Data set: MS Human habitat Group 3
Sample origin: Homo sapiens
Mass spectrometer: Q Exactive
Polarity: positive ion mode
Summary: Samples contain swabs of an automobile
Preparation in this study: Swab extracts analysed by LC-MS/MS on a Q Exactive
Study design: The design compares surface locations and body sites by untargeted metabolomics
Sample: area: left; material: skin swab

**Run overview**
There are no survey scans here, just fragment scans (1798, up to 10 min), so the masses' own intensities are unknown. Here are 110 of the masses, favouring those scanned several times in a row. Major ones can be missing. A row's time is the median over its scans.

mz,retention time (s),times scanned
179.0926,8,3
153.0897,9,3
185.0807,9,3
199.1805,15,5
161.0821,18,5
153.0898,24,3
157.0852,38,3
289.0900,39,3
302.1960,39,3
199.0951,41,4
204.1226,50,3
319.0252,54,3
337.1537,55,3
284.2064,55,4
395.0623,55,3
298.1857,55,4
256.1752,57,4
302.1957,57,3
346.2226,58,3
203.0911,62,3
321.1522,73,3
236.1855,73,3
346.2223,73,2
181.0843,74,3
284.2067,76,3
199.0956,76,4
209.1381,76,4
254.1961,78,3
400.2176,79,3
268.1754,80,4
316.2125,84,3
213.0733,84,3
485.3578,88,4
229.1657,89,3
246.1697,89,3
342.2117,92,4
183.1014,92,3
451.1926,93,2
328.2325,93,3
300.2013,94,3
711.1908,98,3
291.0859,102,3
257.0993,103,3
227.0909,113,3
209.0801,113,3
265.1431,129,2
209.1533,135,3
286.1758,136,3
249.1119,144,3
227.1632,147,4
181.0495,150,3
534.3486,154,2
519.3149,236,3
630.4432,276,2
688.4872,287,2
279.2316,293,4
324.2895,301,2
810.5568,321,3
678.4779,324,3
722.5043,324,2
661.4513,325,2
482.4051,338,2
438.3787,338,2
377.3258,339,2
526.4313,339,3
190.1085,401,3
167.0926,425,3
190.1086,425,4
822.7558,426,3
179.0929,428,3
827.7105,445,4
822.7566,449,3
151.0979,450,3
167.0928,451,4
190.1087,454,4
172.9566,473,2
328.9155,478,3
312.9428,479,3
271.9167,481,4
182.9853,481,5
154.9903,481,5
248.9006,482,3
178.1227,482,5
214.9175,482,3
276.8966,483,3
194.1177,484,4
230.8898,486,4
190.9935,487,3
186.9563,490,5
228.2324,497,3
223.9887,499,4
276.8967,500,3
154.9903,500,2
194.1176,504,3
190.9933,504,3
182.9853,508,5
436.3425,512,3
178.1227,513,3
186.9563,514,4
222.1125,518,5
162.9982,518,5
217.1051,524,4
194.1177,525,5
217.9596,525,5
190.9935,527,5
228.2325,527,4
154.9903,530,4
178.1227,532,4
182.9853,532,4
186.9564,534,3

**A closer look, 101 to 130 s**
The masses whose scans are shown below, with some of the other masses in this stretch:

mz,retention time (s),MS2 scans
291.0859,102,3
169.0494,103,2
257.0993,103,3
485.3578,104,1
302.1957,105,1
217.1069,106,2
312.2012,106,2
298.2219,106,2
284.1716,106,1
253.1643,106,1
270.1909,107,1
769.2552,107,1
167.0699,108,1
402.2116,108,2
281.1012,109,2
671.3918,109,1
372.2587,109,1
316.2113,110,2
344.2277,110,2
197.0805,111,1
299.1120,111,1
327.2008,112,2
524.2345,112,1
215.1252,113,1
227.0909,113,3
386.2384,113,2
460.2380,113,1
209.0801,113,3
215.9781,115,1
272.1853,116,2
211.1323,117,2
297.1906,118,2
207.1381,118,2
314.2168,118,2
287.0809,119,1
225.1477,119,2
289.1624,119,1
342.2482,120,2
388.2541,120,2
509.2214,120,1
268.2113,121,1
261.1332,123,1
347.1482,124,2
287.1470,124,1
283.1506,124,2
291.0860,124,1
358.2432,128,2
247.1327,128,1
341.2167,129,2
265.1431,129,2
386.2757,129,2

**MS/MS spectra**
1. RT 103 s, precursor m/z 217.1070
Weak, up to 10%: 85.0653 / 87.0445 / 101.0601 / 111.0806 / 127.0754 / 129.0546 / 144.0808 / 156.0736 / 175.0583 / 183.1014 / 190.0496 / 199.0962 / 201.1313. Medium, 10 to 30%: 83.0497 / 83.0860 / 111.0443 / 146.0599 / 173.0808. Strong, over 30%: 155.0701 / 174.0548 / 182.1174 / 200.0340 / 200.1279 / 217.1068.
The ion is C10H17O5+. A better scan would help confirm this. Some main peaks are unassigned, so the spectrum may be mixed.

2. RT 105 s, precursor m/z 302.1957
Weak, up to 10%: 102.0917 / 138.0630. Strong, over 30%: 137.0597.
Best ion formula, uncertain: C15H28NO5+.
Annotated peaks:
137.0597 C8H9O2+

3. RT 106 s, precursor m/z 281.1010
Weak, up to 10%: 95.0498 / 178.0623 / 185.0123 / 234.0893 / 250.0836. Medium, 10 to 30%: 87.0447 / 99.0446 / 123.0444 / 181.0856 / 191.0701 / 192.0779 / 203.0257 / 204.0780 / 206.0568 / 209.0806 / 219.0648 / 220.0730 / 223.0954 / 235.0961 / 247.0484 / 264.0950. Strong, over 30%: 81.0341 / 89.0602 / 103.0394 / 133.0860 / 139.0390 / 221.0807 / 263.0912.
The ion is C14H17O6+.
Annotated peaks:
81.0341 C5H5O+
87.0447 C4H7O2+ (loss of C10H10O4)
89.0602 C4H9O2+ (loss of C10H8O4)
95.0498 C6H7O+ (loss of C8H10O5)
99.0446 C5H7O2+ (loss of C9H10O4)
103.0394 C4H7O3+ (loss of C10H10O3)
123.0444 C7H7O2+ (loss of C7H10O4)
139.0390 C7H7O3+ (loss of C7H10O3)
181.0856 C10H13O3+ (loss of C4H4O3)
191.0701 C11H11O3+ (loss of C3H6O3)
192.0779 C11H12O3+•
204.0780 C12H12O3+•
209.0806 C11H13O4+ (loss of C3H4O2)
219.0648 C12H11O4+ (loss of C2H6O2)
220.0730 C12H12O4+•
221.0807 C12H13O4+ (loss of C2H4O2)
235.0961 C13H15O4+ (loss of CH2O2)
263.0912 C14H15O5+ (loss of H2O)

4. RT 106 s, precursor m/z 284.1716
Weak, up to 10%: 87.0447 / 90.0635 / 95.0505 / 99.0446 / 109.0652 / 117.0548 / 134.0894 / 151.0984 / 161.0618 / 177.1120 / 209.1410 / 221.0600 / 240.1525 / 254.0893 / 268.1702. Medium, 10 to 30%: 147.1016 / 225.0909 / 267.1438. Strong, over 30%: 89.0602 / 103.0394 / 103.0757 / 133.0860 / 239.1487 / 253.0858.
Ion C11H26NO7+, likely [M+NH4]+ of C11H22O7; structure open.
Possible structures for C11H22O7 [M+NH4]+ (probability):
O=COCCOCCOCCOCCOCCO (in silico): 20%
not listed: 80%
Annotated peaks:
87.0447 C4H7O2+
89.0602 C4H9O2+ (loss of C7H17NO5)
99.0446 C5H7O2+
103.0394 C4H7O3+
103.0757 C5H11O2+ (loss of C6H15NO5)
109.0652 C7H9O+
117.0548 C5H9O3+
147.1016 C7H15O3+ (loss of C4H11NO4)
239.1487 C10H23O6+ (loss of CH3NO)
267.1438 C11H23O7+ (loss of NH3)

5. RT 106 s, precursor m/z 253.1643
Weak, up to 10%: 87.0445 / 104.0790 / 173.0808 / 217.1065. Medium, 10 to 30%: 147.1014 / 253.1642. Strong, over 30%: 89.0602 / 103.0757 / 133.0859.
The ion is C11H25O6+. Class: Organooxygen compounds.
Annotated peaks:
87.0445 C4H7O2+
89.0602 C4H9O2+ (loss of C7H16O4)
103.0757 C5H11O2+ (loss of C6H14O4)
147.1014 C7H15O3+ (loss of C4H10O3)
173.0808 C8H13O4+
253.1642 C11H25O6+ (precursor)

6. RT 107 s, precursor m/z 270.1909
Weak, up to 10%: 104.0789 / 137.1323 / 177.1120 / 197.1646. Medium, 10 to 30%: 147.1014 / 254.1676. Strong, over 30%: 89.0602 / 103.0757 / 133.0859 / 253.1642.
2,5,8,11,14-Pentaoxahexadecan-16-ol, COCCOCCOCCOCCOCCO; C11H24O6, [M+NH4]+. No standard was run. Class: Organooxygen compounds.
Possible structures for C11H24O6 [M+NH4]+ (probability):
2,5,8,11,14-Pentaoxahexadecan-16-ol, COCCOCCOCCOCCOCCO: 95%
not listed: 5%
Annotated peaks:
89.0602 C4H9O2+
103.0757 C5H11O2+ (*CCOCCOC)
137.1323 C10H17+
147.1014 C7H15O3+ (*CCOCCOCCOC)

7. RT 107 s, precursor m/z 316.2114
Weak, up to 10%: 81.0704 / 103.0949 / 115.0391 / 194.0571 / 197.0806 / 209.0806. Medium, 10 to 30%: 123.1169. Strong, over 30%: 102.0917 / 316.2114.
Ion C16H30NO5+, likely [M+H]+ of C16H29NO5; structure open.
Possible structures for C16H29NO5 [M+H]+ (probability):
COC(=O)CCC(=O)OCCN1C(C)(C)CC(O)CC1(C)C: 13%
not listed: 87%
Annotated peaks:
81.0704 C6H9+
102.0917 C5H12NO+
115.0391 C5H7O3+
123.1169 C9H15+ (loss of C7H15NO5)
316.2114 C16H30NO5+ (precursor)

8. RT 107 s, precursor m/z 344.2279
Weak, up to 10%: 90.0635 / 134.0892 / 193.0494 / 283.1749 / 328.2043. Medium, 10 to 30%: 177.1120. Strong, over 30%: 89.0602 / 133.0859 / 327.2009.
heptaethylene glycol, OCCOCCOCCOCCOCCOCCOCCO; C14H30O8, [M+NH4]+. No standard was run. Class: Organooxygen compounds.
Possible structures for C14H30O8 [M+NH4]+ (probability):
heptaethylene glycol, OCCOCCOCCOCCOCCOCCOCCO: 96%
not listed: 4%
Annotated peaks:
89.0602 C4H9O2+ (*CCOCCO)
283.1749 C12H27O7+ (*OCCOCCOCCOCCOCCOCCO)

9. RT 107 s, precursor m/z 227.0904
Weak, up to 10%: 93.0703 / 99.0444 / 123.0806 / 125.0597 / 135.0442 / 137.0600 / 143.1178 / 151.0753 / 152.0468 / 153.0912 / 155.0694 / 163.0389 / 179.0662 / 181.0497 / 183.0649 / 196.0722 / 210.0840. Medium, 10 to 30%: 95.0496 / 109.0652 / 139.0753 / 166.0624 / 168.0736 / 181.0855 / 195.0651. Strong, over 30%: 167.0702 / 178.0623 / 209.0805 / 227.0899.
Ion C11H15O5+, likely [M+H]+ of C11H14O5; structure open.
Annotated peaks:
93.0703 C7H9+ (loss of C4H6O5)
95.0496 C6H7O+ (loss of C5H8O4)
99.0444 C5H7O2+ (loss of C6H8O3)
109.0652 C7H9O+ (loss of C4H6O4)
123.0806 C8H11O+ (loss of C3H4O4)
125.0597 C7H9O2+ (loss of C4H6O3)
135.0442 C8H7O2+ (loss of C3H8O3)
137.0600 C8H9O2+ (loss of C3H6O3)
139.0753 C8H11O2+ (loss of C3H4O3)
151.0753 C9H11O2+ (loss of C2H4O3)
153.0912 C9H13O2+ (loss of C2H2O3)
163.0389 C9H7O3+
166.0624 C9H10O3+•
167.0702 C9H11O3+ (loss of C2H4O2)
178.0623 C10H10O3+•
181.0497 C9H9O4+ (loss of C2H6O)
181.0855 C10H13O3+ (loss of CH2O2)
183.0649 C9H11O4+ (loss of C2H4O)
195.0651 C10H11O4+ (loss of CH4O)
209.0805 C11H13O4+ (loss of H2O)
227.0899 C11H15O5+ (precursor)

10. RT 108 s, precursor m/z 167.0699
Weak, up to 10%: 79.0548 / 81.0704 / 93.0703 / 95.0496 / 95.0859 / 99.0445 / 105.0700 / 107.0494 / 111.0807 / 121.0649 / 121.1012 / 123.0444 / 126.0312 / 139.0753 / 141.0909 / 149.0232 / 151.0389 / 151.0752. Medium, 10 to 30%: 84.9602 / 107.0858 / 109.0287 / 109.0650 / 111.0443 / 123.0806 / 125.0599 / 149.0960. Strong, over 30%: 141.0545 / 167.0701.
The ion is C9H11O3+.
Annotated peaks:
79.0548 C6H7+ (loss of C3H4O3)
81.0704 C6H9+ (loss of C3H2O3)
93.0703 C7H9+ (loss of C2H2O3)
95.0496 C6H7O+ (loss of C3H4O2)
95.0859 C7H11+ (loss of C2O3)
99.0445 C5H7O2+ (loss of C4H4O)
105.0700 C8H9+ (loss of CH2O3)
107.0494 C7H7O+ (loss of C2H4O2)
109.0287 C6H5O2+ (loss of C3H6O)
109.0650 C7H9O+ (loss of C2H2O2)
111.0443 C6H7O2+ (loss of C3H4O)
111.0807 C7H11O+ (loss of C2O2)
121.0649 C8H9O+ (loss of CH2O2)
123.0444 C7H7O2+ (loss of C2H4O)
123.0806 C8H11O+ (loss of CO2)
125.0599 C7H9O2+ (loss of C2H2O)
126.0312 C6H6O3+•
139.0753 C8H11O2+ (loss of CO)
141.0545 C7H9O3+ (loss of C2H2)
151.0389 C8H7O3+ (loss of CH4)
167.0701 C9H11O3+ (precursor)

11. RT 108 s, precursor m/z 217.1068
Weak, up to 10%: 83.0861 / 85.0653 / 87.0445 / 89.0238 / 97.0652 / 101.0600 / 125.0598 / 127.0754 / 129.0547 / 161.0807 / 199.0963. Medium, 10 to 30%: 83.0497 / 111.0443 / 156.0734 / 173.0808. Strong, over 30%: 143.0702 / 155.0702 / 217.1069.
Best ion formula, uncertain: C10H17O5+.
Annotated peaks:
83.0497 C5H7O+ (loss of C5H10O4)
83.0861 C6H11+ (loss of C4H6O5)
85.0653 C5H9O+ (loss of C5H8O4)
87.0445 C4H7O2+ (loss of C6H10O3)
89.0238 C3H5O3+ (loss of C7H12O2)
97.0652 C6H9O+ (loss of C4H8O4)
101.0600 C5H9O2+ (loss of C5H8O3)
111.0443 C6H7O2+ (loss of C4H10O3)
125.0598 C7H9O2+ (loss of C3H8O3)
127.0754 C7H11O2+ (loss of C3H6O3)
129.0547 C6H9O3+ (loss of C4H8O2)
143.0702 C7H11O3+ (loss of C3H6O2)
155.0702 C8H11O3+ (loss of C2H6O2)
161.0807 C7H13O4+ (loss of C3H4O)
173.0808 C8H13O4+ (loss of C2H4O)
199.0963 C10H15O4+ (loss of H2O)
217.1069 C10H17O5+ (precursor)

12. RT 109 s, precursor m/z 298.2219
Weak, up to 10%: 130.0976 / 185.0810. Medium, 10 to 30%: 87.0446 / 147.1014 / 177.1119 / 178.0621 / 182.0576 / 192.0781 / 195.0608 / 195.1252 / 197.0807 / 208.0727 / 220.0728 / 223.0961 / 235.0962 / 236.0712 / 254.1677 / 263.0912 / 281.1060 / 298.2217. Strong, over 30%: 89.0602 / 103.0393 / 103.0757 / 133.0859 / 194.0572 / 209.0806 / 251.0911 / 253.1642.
Ion C13H32NO6+, likely [M+NH4]+ of C13H28O6; structure open. Some main peaks are unassigned, so the spectrum may be mixed.

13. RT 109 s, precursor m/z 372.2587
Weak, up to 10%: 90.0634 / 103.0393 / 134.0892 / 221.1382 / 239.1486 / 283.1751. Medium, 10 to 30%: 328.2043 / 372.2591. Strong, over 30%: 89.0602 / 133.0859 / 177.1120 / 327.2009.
Ion C16H38NO8+, likely [M+NH4]+ of C16H34O8; structure open.
Possible structures for C16H34O8 [M+NH4]+ (probability):
CCOCCOCCOCCOCCOCCOCCOCCO: 20%
not listed: 80%
Annotated peaks:
89.0602 C4H9O2+
103.0393 C4H7O3+
239.1486 C10H23O6+ (loss of C6H15NO2)
283.1751 C12H27O7+ (loss of C4H11NO)
327.2009 C14H31O8+ (loss of C2H7N)
372.2591 C16H38NO8+ (precursor)

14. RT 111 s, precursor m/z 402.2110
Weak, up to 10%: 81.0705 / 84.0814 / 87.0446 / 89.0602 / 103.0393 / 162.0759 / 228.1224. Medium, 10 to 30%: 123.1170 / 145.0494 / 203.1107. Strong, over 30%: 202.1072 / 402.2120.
Ion C19H32NO8+, likely [M+H]+ of C19H31NO8; structure open.
Possible structures for C19H31NO8 [M+H]+ (probability):
CC1(C)CC(OC(=O)CCC(=O)O)CC(C)(C)N1CCOC(=O)CCC(=O)O (in silico): 21%
not listed: 79%
Annotated peaks:
81.0705 C6H9+
84.0814 C5H10N+
87.0446 C4H7O2+
89.0602 C4H9O2+
103.0393 C4H7O3+
123.1170 C9H15+
145.0494 C6H9O4+
162.0759 C6H12NO4+
202.1072 C9H16NO4+
402.2120 C19H32NO8+ (precursor)

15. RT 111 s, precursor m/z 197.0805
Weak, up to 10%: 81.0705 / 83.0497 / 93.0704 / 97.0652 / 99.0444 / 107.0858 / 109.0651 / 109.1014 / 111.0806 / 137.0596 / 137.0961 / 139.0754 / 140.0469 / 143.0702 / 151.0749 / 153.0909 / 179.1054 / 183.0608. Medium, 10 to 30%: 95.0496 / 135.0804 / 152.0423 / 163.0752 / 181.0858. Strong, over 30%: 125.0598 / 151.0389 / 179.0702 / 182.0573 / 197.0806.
The ion is C10H13O4+.
Annotated peaks:
81.0705 C6H9+ (loss of C4H4O4)
83.0497 C5H7O+ (loss of C5H6O3)
93.0704 C7H9+ (loss of C3H4O4)
95.0496 C6H7O+ (loss of C4H6O3)
97.0652 C6H9O+ (loss of C4H4O3)
99.0444 C5H7O2+ (loss of C5H6O2)
107.0858 C8H11+ (loss of C2H2O4)
109.0651 C7H9O+ (loss of C3H4O3)
109.1014 C8H13+ (loss of C2O4)
111.0806 C7H11O+ (loss of C3H2O3)
125.0598 C7H9O2+ (loss of C3H4O2)
135.0804 C9H11O+ (loss of CH2O3)
137.0596 C8H9O2+ (loss of C2H4O2)
139.0754 C8H11O2+ (loss of C2H2O2)
143.0702 C7H11O3+ (loss of C3H2O)
151.0389 C8H7O3+ (loss of C2H6O)
151.0749 C9H11O2+ (loss of CH2O2)
153.0909 C9H13O2+ (loss of CO2)
179.0702 C10H11O3+ (loss of H2O)
182.0573 C9H10O4+•
197.0806 C10H13O4+ (precursor)

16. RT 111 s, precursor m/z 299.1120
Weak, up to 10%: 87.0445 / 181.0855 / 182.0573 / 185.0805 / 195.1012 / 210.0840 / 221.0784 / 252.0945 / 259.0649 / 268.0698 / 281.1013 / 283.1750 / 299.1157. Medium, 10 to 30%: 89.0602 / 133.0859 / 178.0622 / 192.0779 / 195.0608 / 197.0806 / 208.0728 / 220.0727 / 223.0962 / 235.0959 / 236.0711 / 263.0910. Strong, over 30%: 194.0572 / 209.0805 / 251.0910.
Ion C14H19O7+, likely [M+H]+ of C14H18O7; structure open.
Annotated peaks:
87.0445 C4H7O2+
89.0602 C4H9O2+
178.0622 C10H10O3+•
181.0855 C10H13O3+ (loss of C4H6O4)
185.0805 C9H13O4+ (loss of C5H6O3)
192.0779 C11H12O3+•
194.0572 C10H10O4+•
195.1012 C11H15O3+ (loss of C3H4O4)
197.0806 C10H13O4+ (loss of C4H6O3)
208.0728 C11H12O4+•
209.0805 C11H13O4+ (loss of C3H6O3)
220.0727 C12H12O4+•
223.0962 C12H15O4+ (loss of C2H4O3)
251.0910 C13H15O5+ (loss of CH4O2)
263.0910 C14H15O5+ (loss of 2 H2O)
299.1157 C14H19O7+ (precursor)

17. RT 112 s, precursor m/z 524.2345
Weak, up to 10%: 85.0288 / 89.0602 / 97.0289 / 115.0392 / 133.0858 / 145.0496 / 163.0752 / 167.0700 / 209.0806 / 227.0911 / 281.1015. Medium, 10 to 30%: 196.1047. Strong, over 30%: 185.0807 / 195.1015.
Ion C22H38NO13+, likely [M+NH4]+ of C22H34O13; structure open.
Annotated peaks:
85.0288 C4H5O2+
89.0602 C4H9O2+
97.0289 C5H5O2+
115.0392 C5H7O3+
145.0496 C6H9O4+
163.0752 C10H11O2+
167.0700 C9H11O3+
185.0807 C9H13O4+
195.1015 C11H15O3+
209.0806 C11H13O4+
227.0911 C11H15O5+

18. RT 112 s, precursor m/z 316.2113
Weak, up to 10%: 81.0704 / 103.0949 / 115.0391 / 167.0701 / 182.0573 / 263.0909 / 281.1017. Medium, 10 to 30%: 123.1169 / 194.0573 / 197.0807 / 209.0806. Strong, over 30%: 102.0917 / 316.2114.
Ion C16H30NO5+, likely [M+H]+ of C16H29NO5; structure open.
Possible structures for C16H29NO5 [M+H]+ (probability):
COC(=O)CCC(=O)OCCN1C(C)(C)CC(O)CC1(C)C: 13%
not listed: 87%
Annotated peaks:
81.0704 C6H9+
102.0917 C5H12NO+
115.0391 C5H7O3+
123.1169 C9H15+ (loss of C7H15NO5)
167.0701 C9H11O3+
316.2114 C16H30NO5+ (precursor)

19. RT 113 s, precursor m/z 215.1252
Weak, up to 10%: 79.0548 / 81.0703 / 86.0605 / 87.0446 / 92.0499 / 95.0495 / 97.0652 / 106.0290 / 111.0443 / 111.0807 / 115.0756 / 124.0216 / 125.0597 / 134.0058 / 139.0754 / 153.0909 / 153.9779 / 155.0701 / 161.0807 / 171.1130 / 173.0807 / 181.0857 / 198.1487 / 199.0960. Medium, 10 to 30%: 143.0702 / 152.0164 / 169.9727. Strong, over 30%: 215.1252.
Best ion formula, uncertain: C9H20NaO4+. Another ion of the same compound would help confirm this.

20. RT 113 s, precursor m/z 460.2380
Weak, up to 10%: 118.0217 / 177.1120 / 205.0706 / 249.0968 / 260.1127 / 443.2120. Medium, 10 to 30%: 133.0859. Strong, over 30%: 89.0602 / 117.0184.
[M+NH4]+ of C18H34O12; best candidate, uncertain: bis[2-[2-[2-(2-hydroxyethoxy)ethoxy]ethoxy]ethyl], O=C(OCCOCCOCCOCCO)C(=O)OCCOCCOCCOCCO.
Possible structures for C18H34O12 [M+NH4]+ (probability):
bis[2-[2-[2-(2-hydroxyethoxy)ethoxy]ethoxy]ethyl], O=C(OCCOCCOCCOCCO)C(=O)OCCOCCOCCOCCO: 52%
O=C(O)C(=O)OCCOCCOCCOCCOCCOCCOCCOCCO (in silico): 3%
not listed: 45%
Annotated peaks:
89.0602 C4H9O2+
117.0184 C4H5O4+
205.0706 C8H13O6+
249.0968 C10H17O7+
443.2120 C18H35O12+ (loss of NH3)

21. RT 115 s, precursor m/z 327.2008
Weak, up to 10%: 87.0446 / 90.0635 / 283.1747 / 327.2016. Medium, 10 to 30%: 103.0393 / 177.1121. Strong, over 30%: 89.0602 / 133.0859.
Elutes with scan 8, and the two masses fit one molecule, C14H30O8, as [M+NH4]+ there and [M+H]+ here. heptaethylene glycol, OCCOCCOCCOCCOCCOCCOCCO; C14H30O8, [M+H]+. No standard was run. Class: Organooxygen compounds.
Possible structures for C14H30O8 [M+H]+ (probability):
heptaethylene glycol, OCCOCCOCCOCCOCCOCCOCCO: 95%
not listed: 5%
Annotated peaks:
87.0446 C4H7O2+
89.0602 C4H9O2+ (*CCOCCO)
103.0393 C4H7O3+
327.2016 C14H31O8+ (precursor)

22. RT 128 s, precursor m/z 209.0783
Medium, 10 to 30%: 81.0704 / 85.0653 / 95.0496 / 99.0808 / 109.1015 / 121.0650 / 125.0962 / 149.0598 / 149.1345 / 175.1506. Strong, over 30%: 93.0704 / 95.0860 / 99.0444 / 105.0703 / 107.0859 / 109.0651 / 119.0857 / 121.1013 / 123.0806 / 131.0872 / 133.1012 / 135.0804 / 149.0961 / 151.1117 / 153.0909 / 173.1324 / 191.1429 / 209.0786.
This mass peaks at the same time as that of scan 9, and the two masses fit one molecule, C11H14O5, as [M+H]+ there and [M+H-H2O]+ here. Without that clue: Ion C9H14NaO4+, likely [M+Na]+ of C9H14O4; structure open. Another ion of the same compound would help confirm this.
Annotated peaks:
81.0704 C6H9+ (loss of C3H5NaO4)
85.0653 C5H9O+ (loss of C4H5NaO3)
93.0704 C7H9+ (loss of C2H5NaO4)
95.0496 C6H7O+ (loss of C3H7NaO3)
95.0860 C7H11+ (loss of C2H3NaO4)
99.0444 C5H7O2+ (loss of C4H7NaO2)
99.0808 C6H11O+ (loss of C3H3NaO3)
105.0703 C8H9+
107.0859 C8H11+ (loss of CH3NaO4)
109.0651 C7H9O+ (loss of C2H5NaO3)
121.0650 C8H9O+
123.0806 C8H11O+ (loss of CH3NaO3)
125.0962 C8H13O+ (loss of CHNaO3)
135.0804 C9H11O+
149.0598 C9H9O2+
209.0786 C9H14NaO4+ (precursor)

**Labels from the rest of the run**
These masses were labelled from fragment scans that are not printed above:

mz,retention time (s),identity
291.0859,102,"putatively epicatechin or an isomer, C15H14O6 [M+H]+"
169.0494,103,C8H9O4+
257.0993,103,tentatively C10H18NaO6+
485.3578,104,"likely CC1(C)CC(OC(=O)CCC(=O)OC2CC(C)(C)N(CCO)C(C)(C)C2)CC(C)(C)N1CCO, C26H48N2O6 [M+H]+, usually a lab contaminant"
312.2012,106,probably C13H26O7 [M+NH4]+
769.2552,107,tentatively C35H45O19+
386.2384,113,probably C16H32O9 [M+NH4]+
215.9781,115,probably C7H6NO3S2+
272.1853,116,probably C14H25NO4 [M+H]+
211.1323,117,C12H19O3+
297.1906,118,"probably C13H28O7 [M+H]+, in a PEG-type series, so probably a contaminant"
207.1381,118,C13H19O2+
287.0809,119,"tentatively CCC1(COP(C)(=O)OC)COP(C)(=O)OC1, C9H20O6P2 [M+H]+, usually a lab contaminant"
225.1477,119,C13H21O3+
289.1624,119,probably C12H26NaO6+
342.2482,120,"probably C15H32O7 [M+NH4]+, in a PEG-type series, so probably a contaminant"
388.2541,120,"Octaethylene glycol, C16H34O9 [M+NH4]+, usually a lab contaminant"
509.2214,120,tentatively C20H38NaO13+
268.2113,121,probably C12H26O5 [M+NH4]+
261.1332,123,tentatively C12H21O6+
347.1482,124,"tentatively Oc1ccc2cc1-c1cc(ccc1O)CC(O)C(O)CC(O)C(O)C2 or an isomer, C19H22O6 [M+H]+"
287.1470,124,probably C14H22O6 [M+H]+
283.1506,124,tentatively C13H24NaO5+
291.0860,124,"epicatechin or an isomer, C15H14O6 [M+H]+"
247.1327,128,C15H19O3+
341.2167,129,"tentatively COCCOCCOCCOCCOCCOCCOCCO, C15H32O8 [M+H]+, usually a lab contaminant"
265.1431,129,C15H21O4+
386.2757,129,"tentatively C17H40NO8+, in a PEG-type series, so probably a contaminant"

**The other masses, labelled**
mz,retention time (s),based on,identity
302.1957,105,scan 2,tentatively C15H28NO5+
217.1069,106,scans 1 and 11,probably C10H17O5+ (the spectrum may be mixed)
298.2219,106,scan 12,"probably C13H28O6 [M+NH4]+ (the spectrum may be mixed), in a PEG-type series, so probably a contaminant"
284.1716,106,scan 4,probably C11H22O7 [M+NH4]+
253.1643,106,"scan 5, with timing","probably [M+H]+ of the molecule that gives 270.1909 (2,5,8,11,14-Pentaoxahexadecan-16-ol), usually a lab contaminant"
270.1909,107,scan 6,"2,5,8,11,14-Pentaoxahexadecan-16-ol, C11H24O6 [M+NH4]+, usually a lab contaminant"
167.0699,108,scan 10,C9H11O3+
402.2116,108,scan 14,probably C19H31NO8 [M+H]+
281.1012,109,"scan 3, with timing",probably [M+H-H2O]+ of the molecule that gives 299.1120 (C14H18O7)
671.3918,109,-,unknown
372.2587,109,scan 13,"probably C16H34O8 [M+NH4]+, in a PEG-type series, so probably a contaminant"
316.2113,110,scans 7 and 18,probably C16H29NO5 [M+H]+
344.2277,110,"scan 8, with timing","probably [M+NH4]+ of the molecule that gives 327.2008 (heptaethylene glycol), usually a lab contaminant"
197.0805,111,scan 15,C10H13O4+
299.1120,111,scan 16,probably C14H18O7 [M+H]+
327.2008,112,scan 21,"heptaethylene glycol, C14H30O8 [M+H]+, usually a lab contaminant"
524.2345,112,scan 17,probably C22H34O13 [M+NH4]+
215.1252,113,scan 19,tentatively C9H20NaO4+
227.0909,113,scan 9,probably C11H14O5 [M+H]+
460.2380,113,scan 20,"tentatively bis[2-[2-[2-(2-hydroxyethoxy)ethoxy]ethoxy]ethyl], C18H34O12 [M+NH4]+, usually a lab contaminant"
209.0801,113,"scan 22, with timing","probably C9H14O4 [M+Na]+, though it may just be [M+H-H2O]+ of the molecule that gives 227.0909 (C11H14O5)"
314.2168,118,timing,"probably [M+NH4]+ of the molecule that gives 297.1906 (C13H28O7), in a PEG-type series, so probably a contaminant"
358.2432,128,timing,"probably [M+NH4]+ of the molecule that gives 341.2167 (tentatively COCCOCCOCCOCCOCCOCCOCCO), usually a lab contaminant"

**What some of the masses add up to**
- At 107 s, 2 masses probably come from one molecule, 2,5,8,11,14-Pentaoxahexadecan-16-ol (C11H24O6), usually a lab contaminant: 270.1909 [M+NH4]+ and 253.1643 [M+H]+.
- At 111 s, 2 masses probably come from one molecule, C14H18O7: 299.1120 [M+H]+ and 281.1012 [M+H-H2O]+.
- At 112 s, 2 masses probably come from one molecule, heptaethylene glycol (C14H30O8), usually a lab contaminant: 327.2008 [M+H]+ and 344.2277 [M+NH4]+.
- At 118 s, 2 masses probably come from one molecule, C13H28O7, in a PEG-type series, so probably a contaminant: 297.1906 [M+H]+ and 314.2168 [M+NH4]+.
- At 129 s, 2 masses probably come from one molecule, tentatively COCCOCCOCCOCCOCCOCCOCCO (C15H32O8), usually a lab contaminant: 341.2167 [M+H]+ and 358.2432 [M+NH4]+.